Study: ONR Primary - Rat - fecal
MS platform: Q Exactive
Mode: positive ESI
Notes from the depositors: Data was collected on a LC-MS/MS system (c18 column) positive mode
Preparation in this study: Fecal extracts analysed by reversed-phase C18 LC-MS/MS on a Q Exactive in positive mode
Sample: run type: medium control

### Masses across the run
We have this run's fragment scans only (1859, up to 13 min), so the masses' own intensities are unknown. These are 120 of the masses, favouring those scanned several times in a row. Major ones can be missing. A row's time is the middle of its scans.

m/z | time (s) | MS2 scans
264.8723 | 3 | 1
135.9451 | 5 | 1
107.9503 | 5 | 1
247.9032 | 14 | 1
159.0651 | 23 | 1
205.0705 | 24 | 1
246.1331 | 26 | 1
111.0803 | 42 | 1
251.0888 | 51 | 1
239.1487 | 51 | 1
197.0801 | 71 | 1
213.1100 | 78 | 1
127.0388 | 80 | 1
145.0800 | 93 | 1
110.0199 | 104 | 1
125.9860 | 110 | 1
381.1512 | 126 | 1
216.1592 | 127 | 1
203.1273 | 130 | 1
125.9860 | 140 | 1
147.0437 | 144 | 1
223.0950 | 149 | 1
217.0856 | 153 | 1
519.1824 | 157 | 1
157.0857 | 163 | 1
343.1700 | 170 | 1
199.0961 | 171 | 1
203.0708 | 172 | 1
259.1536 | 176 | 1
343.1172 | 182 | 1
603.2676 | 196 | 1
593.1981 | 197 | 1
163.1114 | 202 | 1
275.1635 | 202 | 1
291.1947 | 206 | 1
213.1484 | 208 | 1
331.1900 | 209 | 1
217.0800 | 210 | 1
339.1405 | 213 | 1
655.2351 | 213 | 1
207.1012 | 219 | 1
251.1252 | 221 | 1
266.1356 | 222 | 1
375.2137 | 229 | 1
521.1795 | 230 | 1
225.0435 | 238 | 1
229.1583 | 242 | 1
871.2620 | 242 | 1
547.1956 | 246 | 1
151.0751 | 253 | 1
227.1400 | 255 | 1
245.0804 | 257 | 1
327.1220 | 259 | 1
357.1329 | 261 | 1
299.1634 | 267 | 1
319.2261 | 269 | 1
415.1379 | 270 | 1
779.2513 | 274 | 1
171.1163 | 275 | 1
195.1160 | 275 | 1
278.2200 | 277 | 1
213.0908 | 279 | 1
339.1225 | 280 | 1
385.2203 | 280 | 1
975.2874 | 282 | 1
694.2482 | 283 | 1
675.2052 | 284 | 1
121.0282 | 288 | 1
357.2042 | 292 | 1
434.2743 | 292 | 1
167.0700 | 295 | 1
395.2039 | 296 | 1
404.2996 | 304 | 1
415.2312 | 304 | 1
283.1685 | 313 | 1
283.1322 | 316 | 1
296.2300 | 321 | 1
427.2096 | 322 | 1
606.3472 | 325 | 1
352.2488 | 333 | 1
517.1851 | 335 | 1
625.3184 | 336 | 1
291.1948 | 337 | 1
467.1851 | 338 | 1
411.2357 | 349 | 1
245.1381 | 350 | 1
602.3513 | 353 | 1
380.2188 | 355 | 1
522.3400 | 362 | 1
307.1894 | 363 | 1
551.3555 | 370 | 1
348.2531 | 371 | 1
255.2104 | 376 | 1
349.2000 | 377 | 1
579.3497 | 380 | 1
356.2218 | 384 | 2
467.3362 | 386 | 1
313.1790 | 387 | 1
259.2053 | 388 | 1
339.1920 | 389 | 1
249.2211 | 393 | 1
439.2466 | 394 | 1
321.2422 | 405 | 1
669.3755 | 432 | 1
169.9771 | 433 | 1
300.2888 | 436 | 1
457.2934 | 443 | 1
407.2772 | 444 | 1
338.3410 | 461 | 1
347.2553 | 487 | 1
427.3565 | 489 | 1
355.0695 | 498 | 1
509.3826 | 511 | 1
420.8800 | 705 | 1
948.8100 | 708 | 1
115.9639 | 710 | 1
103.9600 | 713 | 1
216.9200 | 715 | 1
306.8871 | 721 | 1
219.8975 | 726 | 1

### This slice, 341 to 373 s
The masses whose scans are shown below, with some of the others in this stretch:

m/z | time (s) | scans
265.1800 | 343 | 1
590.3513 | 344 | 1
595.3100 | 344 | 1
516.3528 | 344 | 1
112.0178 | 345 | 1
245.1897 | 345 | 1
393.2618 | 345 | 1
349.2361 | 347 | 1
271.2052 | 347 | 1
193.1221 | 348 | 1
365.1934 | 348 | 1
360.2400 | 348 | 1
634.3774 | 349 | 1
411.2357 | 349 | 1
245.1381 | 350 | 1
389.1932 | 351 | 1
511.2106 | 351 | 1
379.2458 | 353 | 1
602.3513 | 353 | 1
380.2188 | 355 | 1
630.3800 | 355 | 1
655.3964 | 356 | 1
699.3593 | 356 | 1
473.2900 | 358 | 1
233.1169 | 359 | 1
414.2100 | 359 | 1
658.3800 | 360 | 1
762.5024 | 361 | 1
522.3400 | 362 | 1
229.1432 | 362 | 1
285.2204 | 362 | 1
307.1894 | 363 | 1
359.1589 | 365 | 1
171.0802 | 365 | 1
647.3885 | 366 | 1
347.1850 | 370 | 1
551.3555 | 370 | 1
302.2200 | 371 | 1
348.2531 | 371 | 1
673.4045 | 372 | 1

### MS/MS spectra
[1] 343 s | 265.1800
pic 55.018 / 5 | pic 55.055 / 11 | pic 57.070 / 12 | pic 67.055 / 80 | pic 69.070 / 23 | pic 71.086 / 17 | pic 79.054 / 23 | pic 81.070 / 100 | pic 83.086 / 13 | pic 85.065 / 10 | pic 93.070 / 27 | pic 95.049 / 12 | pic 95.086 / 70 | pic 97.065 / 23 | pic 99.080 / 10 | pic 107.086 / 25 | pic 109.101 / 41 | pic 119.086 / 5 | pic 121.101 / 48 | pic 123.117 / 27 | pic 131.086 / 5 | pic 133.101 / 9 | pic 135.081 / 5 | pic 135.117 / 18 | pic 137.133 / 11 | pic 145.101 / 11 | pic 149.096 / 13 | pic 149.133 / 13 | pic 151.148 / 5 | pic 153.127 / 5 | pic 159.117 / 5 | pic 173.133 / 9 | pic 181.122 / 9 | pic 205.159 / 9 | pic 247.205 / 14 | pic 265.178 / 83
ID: Tentative formulas, best first: C16H25O3+, score 0.59. If C16H25O3+: assigned ions: 205.159 C14H21O+, 181.122 C11H17O2+, 173.133 C13H17+, 159.117 C12H15+, 153.127 C10H17O+, 151.148 C11H19+, 149.133 C11H17+, 149.096 C10H13O+, 145.101 C11H13+, 137.133 C10H17+, 135.117 C10H15+, 135.081 C9H11O+, 133.101 C10H13+, 131.086 C10H11+, 123.117 C9H15+, 121.101 C9H13+, 119.086 C9H11+, 109.101 C8H13+, 107.086 C8H11+, 99.080 C6H11O+, 97.065 C6H9O+, 95.086 C7H11+, 95.049 C6H7O+, 93.070 C7H9+, 85.065 C5H9O+, 83.086 C6H11+, 81.070 C6H9+, 79.054 C6H7+, 71.086 C5H11+, 69.070 C5H9+, 67.055 C5H7+, 57.070 C4H9+, 55.055 C4H7+, 55.018 C3H3O+. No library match.

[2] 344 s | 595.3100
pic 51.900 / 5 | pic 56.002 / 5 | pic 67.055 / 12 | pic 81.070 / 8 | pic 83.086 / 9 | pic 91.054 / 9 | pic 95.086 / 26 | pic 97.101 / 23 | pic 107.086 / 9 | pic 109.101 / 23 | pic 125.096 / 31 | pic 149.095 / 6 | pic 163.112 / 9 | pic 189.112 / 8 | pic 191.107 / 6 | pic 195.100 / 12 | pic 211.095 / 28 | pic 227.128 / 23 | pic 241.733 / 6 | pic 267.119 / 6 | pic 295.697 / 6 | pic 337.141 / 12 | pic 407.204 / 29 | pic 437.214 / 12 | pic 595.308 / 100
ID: By mass alone: 125.096 C8H13O+, 109.101 C8H13+, 107.086 C8H11+, 97.101 C7H13+, 95.086 C7H11+, 91.054 C7H7+, 83.086 C6H11+, 81.070 C6H9+, 67.055 C5H7+. Often a marker: 91.054 (benzyl or tropylium); isomers are possible. No confident formula. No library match.

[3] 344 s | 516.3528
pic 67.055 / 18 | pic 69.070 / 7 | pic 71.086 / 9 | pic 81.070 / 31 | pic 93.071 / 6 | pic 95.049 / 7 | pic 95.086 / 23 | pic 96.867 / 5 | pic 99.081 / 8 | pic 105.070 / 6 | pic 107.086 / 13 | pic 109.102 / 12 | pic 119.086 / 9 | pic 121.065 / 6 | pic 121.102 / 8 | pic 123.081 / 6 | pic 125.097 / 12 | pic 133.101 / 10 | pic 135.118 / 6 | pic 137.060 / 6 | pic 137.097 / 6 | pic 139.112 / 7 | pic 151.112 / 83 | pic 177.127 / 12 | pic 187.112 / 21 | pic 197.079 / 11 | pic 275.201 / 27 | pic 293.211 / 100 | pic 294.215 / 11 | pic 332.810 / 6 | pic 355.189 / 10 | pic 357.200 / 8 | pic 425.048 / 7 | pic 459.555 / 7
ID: Best ion formula, uncertain: C27H50NO8+.
Assigned peaks: 293.211 C18H29O3+ | 275.201 C18H27O2+ | 187.112 C13H15O+ | 177.127 C12H17O+ | 151.112 C10H15O+ | 139.112 C9H15O+ | 137.097 C9H13O+ | 137.060 C8H9O2+ | 135.118 C10H15+ | 133.101 C10H13+ | 125.097 C8H13O+ | 123.081 C8H11O+ | 121.102 C9H13+ | 121.065 C8H9O+ | 119.086 C9H11+ | 109.102 C8H13+ | 107.086 C8H11+ | 105.070 C8H9+ | 99.081 C6H11O+ | 95.086 C7H11+ | 95.049 C6H7O+ | 93.071 C7H9+ | 81.070 C6H9+ | 71.086 C5H11+ | 69.070 C5H9+ | 67.055 C5H7+

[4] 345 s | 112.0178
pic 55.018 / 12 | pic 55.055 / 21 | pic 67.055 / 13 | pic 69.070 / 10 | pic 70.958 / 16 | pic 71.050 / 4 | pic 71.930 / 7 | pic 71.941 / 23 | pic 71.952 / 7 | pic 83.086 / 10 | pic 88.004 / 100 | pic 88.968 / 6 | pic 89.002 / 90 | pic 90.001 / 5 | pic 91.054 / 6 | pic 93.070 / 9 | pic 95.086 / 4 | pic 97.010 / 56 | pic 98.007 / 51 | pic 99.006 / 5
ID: By mass alone: 55.018 C3H3O+. No confident formula. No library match.

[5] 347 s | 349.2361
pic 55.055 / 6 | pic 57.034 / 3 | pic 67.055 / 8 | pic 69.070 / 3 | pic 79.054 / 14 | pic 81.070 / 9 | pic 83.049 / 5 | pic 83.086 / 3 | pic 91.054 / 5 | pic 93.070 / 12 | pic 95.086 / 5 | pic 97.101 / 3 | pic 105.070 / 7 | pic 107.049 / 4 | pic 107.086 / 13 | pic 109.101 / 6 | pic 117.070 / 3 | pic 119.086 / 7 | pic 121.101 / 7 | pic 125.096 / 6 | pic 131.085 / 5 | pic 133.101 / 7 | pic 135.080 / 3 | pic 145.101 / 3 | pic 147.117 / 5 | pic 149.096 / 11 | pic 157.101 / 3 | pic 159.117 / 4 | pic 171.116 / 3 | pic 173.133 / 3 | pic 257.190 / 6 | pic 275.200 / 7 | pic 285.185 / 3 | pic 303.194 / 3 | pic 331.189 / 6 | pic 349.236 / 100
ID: A weak lead: MG 18:4;O, C21H34O5, [M+H-H2O]+.
Assigned peaks: 349.236 C21H33O4+ precursor | 285.185 C19H25O2+ | 275.200 C18H27O2+ (loss of C3H6O2) | 257.190 C18H25O+ (loss of C3H8O3) | 173.133 C13H17+ | 171.116 C13H15+ | 159.117 C12H15+ | 157.101 C12H13+ | 149.096 C10H13O+ | 147.117 C11H15+ | 145.101 C11H13+ | 135.080 C9H11O+ | 133.101 C10H13+ | 131.085 C10H11+ | 125.096 C8H13O+ | 121.101 C9H13+ | 119.086 C9H11+ | 117.070 C9H9+ | 109.101 C8H13+ | 107.086 C8H11+ | 107.049 C7H7O+ | 105.070 C8H9+ | 97.101 C7H13+ | 95.086 C7H11+ | 93.070 C7H9+ | 91.054 C7H7+ | 83.086 C6H11+ | 83.049 C5H7O+ | 81.070 C6H9+ | 79.054 C6H7+ | 69.070 C5H9+ | 67.055 C5H7+ | 57.034 C3H5O+ | 55.055 C4H7+

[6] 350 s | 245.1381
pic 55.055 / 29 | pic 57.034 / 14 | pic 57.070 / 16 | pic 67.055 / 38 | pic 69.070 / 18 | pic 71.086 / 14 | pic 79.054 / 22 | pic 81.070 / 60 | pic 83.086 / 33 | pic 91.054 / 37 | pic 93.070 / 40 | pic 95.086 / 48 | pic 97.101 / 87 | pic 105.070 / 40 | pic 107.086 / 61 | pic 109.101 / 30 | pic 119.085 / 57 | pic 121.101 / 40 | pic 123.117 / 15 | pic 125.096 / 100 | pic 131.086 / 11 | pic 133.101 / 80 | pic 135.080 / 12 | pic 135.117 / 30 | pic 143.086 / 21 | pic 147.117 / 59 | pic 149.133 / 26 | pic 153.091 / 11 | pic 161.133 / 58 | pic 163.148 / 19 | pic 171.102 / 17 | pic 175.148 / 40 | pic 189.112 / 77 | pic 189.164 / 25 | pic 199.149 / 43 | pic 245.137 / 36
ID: Best ion formula, uncertain: C12H21O5+. A better scan would help confirm this.
Assigned peaks: 245.137 C12H21O5+ precursor | 189.112 C9H17O4+ (loss of C3H4O) | 171.102 C9H15O3+ (loss of C3H6O2) | 153.091 C9H13O2+ (loss of C3H8O3) | 149.133 C11H17+ (loss of CH4O5) | 147.117 C11H15+ | 143.086 C11H11+ | 135.117 C10H15+ | 135.080 C9H11O+ | 133.101 C10H13+ | 131.086 C10H11+ | 125.096 C8H13O+ | 123.117 C9H15+ | 121.101 C9H13+ | 119.085 C9H11+ | 109.101 C8H13+ | 107.086 C8H11+ | 105.070 C8H9+ | 97.101 C7H13+ | 95.086 C7H11+ | 93.070 C7H9+ | 91.054 C7H7+ | 83.086 C6H11+ | 81.070 C6H9+ | 79.054 C6H7+ | 71.086 C5H11+ | 69.070 C5H9+ | 67.055 C5H7+ | 57.070 C4H9+ | 57.034 C3H5O+ | 55.055 C4H7+

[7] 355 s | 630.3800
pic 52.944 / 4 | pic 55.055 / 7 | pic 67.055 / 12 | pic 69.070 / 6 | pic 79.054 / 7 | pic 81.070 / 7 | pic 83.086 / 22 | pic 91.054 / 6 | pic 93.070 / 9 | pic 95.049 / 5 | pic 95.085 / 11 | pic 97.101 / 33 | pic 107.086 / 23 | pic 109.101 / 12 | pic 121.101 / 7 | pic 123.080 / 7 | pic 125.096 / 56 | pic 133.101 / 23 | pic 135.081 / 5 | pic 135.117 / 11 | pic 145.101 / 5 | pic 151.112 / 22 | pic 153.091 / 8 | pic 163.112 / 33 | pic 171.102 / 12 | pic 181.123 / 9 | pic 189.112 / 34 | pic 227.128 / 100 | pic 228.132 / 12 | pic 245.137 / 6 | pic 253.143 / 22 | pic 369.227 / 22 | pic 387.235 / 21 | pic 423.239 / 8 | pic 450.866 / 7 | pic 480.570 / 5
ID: By mass alone: 171.102 C9H15O3+, 163.112 C11H15O+, 151.112 C10H15O+, 145.101 C11H13+, 135.117 C10H15+, 135.081 C9H11O+, 133.101 C10H13+, 125.096 C8H13O+, 123.080 C8H11O+, 121.101 C9H13+, 109.101 C8H13+, 107.086 C8H11+, 97.101 C7H13+, 95.085 C7H11+, 95.049 C6H7O+, 93.070 C7H9+, 91.054 C7H7+, 83.086 C6H11+, 81.070 C6H9+, 79.054 C6H7+, 69.070 C5H9+, 67.055 C5H7+, 55.055 C4H7+. No confident formula. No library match.

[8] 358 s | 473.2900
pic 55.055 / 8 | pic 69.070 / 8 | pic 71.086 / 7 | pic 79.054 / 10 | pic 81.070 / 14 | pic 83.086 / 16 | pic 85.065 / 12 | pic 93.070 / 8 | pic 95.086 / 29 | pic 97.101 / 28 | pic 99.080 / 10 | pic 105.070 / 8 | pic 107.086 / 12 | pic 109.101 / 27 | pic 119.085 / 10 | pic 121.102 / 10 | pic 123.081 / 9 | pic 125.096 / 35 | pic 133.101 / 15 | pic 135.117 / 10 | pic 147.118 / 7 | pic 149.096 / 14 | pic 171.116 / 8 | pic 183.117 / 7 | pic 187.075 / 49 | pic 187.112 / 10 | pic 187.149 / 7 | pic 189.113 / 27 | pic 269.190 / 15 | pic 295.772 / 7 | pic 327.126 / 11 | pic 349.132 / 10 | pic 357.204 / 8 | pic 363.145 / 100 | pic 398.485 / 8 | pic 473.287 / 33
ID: By mass alone: 171.116 C13H15+, 149.096 C10H13O+, 135.117 C10H15+, 133.101 C10H13+, 125.096 C8H13O+, 123.081 C8H11O+, 119.085 C9H11+, 109.101 C8H13+, 107.086 C8H11+, 105.070 C8H9+, 99.080 C6H11O+, 97.101 C7H13+, 95.086 C7H11+, 93.070 C7H9+, 85.065 C5H9O+, 83.086 C6H11+, 81.070 C6H9+, 79.054 C6H7+, 71.086 C5H11+, 69.070 C5H9+. No confident formula. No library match.

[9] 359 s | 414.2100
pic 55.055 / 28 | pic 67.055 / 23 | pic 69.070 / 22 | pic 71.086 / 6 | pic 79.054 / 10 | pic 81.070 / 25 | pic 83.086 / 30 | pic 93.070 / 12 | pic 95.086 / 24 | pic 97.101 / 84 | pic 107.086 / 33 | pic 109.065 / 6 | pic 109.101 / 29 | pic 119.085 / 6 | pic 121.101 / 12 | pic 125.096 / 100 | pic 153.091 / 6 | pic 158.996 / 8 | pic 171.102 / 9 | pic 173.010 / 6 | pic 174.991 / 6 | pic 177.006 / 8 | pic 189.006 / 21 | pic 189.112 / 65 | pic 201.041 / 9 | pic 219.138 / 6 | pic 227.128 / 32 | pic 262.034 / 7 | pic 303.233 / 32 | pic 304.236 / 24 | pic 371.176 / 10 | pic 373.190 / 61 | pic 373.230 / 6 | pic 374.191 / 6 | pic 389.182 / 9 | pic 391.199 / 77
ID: By mass alone: 171.102 C9H15O3+, 153.091 C9H13O2+, 125.096 C8H13O+, 121.101 C9H13+, 119.085 C9H11+, 109.101 C8H13+, 109.065 C7H9O+, 107.086 C8H11+, 97.101 C7H13+, 95.086 C7H11+, 93.070 C7H9+, 83.086 C6H11+, 81.070 C6H9+, 79.054 C6H7+, 71.086 C5H11+, 69.070 C5H9+, 67.055 C5H7+, 55.055 C4H7+. No confident formula. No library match.

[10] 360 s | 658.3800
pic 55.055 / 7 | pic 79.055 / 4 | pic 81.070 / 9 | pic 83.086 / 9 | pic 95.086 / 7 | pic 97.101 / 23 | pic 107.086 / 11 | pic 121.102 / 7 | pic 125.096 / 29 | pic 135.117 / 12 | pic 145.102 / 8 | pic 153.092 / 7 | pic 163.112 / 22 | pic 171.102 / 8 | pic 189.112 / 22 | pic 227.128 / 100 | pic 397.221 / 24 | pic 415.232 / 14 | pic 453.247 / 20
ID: Likely formula C33H52O12 ([M+NH4]+, ion C33H56NO12+). A better scan would help confirm this.
Assigned peaks: 453.247 C24H37O8+ | 415.232 C21H35O8+ | 397.221 C21H33O7+ | 227.128 C12H19O4+ | 189.112 C9H17O4+ | 171.102 C9H15O3+ | 163.112 C11H15O+ | 153.092 C9H13O2+ | 145.102 C11H13+ | 135.117 C10H15+ | 125.096 C8H13O+ | 121.102 C9H13+ | 107.086 C8H11+ | 97.101 C7H13+ | 95.086 C7H11+ | 83.086 C6H11+ | 81.070 C6H9+ | 79.055 C6H7+ | 55.055 C4H7+

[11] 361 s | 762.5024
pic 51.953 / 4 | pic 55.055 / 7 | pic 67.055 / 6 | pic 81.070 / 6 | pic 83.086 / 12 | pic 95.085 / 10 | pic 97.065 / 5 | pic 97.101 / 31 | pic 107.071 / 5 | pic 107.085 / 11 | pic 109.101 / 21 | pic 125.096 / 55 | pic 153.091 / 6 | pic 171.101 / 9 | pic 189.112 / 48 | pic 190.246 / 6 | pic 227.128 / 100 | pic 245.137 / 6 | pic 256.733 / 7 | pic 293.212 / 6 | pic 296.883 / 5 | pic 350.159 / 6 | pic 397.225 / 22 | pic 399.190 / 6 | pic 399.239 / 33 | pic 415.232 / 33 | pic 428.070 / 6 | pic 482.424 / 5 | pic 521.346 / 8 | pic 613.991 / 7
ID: Best ion formula, uncertain: C39H72NO13+.
Assigned peaks: 415.232 C21H35O8+ | 399.239 C24H33NO4+• | 397.225 C24H31NO4+• | 350.159 C18H24NO6+ | 293.212 C18H29O3+ | 227.128 C12H19O4+ | 189.112 C9H17O4+ | 171.101 C9H15O3+ | 153.091 C9H13O2+ | 125.096 C8H13O+ | 109.101 C8H13+ | 107.085 C8H11+ | 107.071 C4H11O3+ | 97.101 C7H13+ | 97.065 C6H9O+ | 95.085 C7H11+ | 83.086 C6H11+ | 81.070 C6H9+ | 67.055 C5H7+ | 55.055 C4H7+

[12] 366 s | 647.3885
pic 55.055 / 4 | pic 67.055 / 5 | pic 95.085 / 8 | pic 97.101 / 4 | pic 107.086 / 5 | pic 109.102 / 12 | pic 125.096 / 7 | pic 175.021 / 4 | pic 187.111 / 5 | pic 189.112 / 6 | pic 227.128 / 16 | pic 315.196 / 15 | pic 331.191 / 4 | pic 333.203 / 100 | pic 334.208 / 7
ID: By mass alone: 125.096 C8H13O+, 109.102 C8H13+, 95.085 C7H11+, 67.055 C5H7+. No confident formula. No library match.

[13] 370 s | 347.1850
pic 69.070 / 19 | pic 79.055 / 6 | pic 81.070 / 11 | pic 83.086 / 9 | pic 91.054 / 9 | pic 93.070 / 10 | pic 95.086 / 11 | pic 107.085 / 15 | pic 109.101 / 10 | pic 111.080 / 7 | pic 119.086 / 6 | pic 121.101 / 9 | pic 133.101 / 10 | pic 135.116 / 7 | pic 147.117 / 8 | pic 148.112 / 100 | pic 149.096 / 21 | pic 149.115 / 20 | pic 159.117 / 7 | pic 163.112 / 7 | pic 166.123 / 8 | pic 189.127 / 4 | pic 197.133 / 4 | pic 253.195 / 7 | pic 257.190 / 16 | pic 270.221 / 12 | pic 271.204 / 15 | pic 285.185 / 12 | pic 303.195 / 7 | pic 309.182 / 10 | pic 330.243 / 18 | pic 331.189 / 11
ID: Best ion formula, uncertain: C20H27O5+.

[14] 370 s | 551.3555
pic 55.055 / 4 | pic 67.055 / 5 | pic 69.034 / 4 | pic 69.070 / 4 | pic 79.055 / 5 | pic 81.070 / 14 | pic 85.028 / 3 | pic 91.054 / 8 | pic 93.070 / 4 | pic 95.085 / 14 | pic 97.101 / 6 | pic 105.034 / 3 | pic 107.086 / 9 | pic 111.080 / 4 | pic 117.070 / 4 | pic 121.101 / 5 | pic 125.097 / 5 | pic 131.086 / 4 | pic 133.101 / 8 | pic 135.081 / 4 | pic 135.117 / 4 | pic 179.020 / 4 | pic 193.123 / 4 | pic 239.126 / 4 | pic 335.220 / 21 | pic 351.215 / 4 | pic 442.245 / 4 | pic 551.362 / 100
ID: By mass alone: 135.117 C10H15+, 133.101 C10H13+, 131.086 C10H11+, 121.101 C9H13+, 117.070 C9H9+, 111.080 C7H11O+, 107.086 C8H11+, 97.101 C7H13+, 95.085 C7H11+, 93.070 C7H9+, 91.054 C7H7+, 85.028 C4H5O2+, 81.070 C6H9+, 69.070 C5H9+, 69.034 C4H5O+, 67.055 C5H7+. Often a marker: 91.054 (benzyl or tropylium); isomers are possible. No confident formula. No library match.

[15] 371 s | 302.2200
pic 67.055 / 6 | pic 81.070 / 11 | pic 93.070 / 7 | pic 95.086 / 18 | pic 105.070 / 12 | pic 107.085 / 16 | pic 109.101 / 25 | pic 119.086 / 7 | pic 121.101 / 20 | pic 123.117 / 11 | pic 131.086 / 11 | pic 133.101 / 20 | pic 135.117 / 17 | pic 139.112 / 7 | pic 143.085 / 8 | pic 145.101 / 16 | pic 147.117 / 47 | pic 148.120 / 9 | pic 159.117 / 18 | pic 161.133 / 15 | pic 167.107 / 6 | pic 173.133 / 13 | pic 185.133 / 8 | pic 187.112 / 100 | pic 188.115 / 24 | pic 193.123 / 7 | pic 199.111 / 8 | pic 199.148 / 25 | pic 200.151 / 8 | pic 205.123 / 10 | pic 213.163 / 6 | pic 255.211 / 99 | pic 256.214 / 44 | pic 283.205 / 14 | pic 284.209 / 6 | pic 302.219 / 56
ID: By mass alone: 161.133 C12H17+, 147.117 C11H15+, 139.112 C9H15O+, 135.117 C10H15+, 133.101 C10H13+, 123.117 C9H15+, 121.101 C9H13+, 119.086 C9H11+, 109.101 C8H13+, 107.085 C8H11+, 105.070 C8H9+, 95.086 C7H11+, 93.070 C7H9+, 81.070 C6H9+, 67.055 C5H7+. No confident formula. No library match.

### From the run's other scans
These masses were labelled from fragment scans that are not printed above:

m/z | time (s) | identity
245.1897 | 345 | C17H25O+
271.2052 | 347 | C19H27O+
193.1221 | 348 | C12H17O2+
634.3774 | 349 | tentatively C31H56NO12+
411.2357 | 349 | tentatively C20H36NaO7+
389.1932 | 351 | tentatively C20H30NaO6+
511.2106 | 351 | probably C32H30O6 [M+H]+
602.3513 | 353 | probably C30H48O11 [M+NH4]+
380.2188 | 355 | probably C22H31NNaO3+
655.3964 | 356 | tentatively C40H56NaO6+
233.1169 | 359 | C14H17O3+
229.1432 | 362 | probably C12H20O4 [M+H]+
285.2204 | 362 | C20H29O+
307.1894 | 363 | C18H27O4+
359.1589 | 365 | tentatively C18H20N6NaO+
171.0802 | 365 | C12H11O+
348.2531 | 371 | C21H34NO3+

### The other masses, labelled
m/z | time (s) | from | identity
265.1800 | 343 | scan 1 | unknown
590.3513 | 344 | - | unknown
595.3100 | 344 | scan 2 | unknown
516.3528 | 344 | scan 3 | tentatively C27H50NO8+
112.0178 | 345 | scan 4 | unknown
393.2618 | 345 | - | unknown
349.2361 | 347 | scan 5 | tentatively MG 18:4;O, C21H34O5 [M+H-H2O]+
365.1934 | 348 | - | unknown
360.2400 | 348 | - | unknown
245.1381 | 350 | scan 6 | tentatively C12H21O5+
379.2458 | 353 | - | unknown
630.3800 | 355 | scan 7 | unknown
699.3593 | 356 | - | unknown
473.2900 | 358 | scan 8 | unknown
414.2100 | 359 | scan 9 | unknown
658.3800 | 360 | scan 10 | probably C33H52O12 [M+NH4]+
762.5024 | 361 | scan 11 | tentatively C39H72NO13+
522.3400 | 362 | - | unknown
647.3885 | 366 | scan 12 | unknown
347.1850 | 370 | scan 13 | tentatively C20H27O5+
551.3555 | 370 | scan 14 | unknown
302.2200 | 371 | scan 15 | unknown
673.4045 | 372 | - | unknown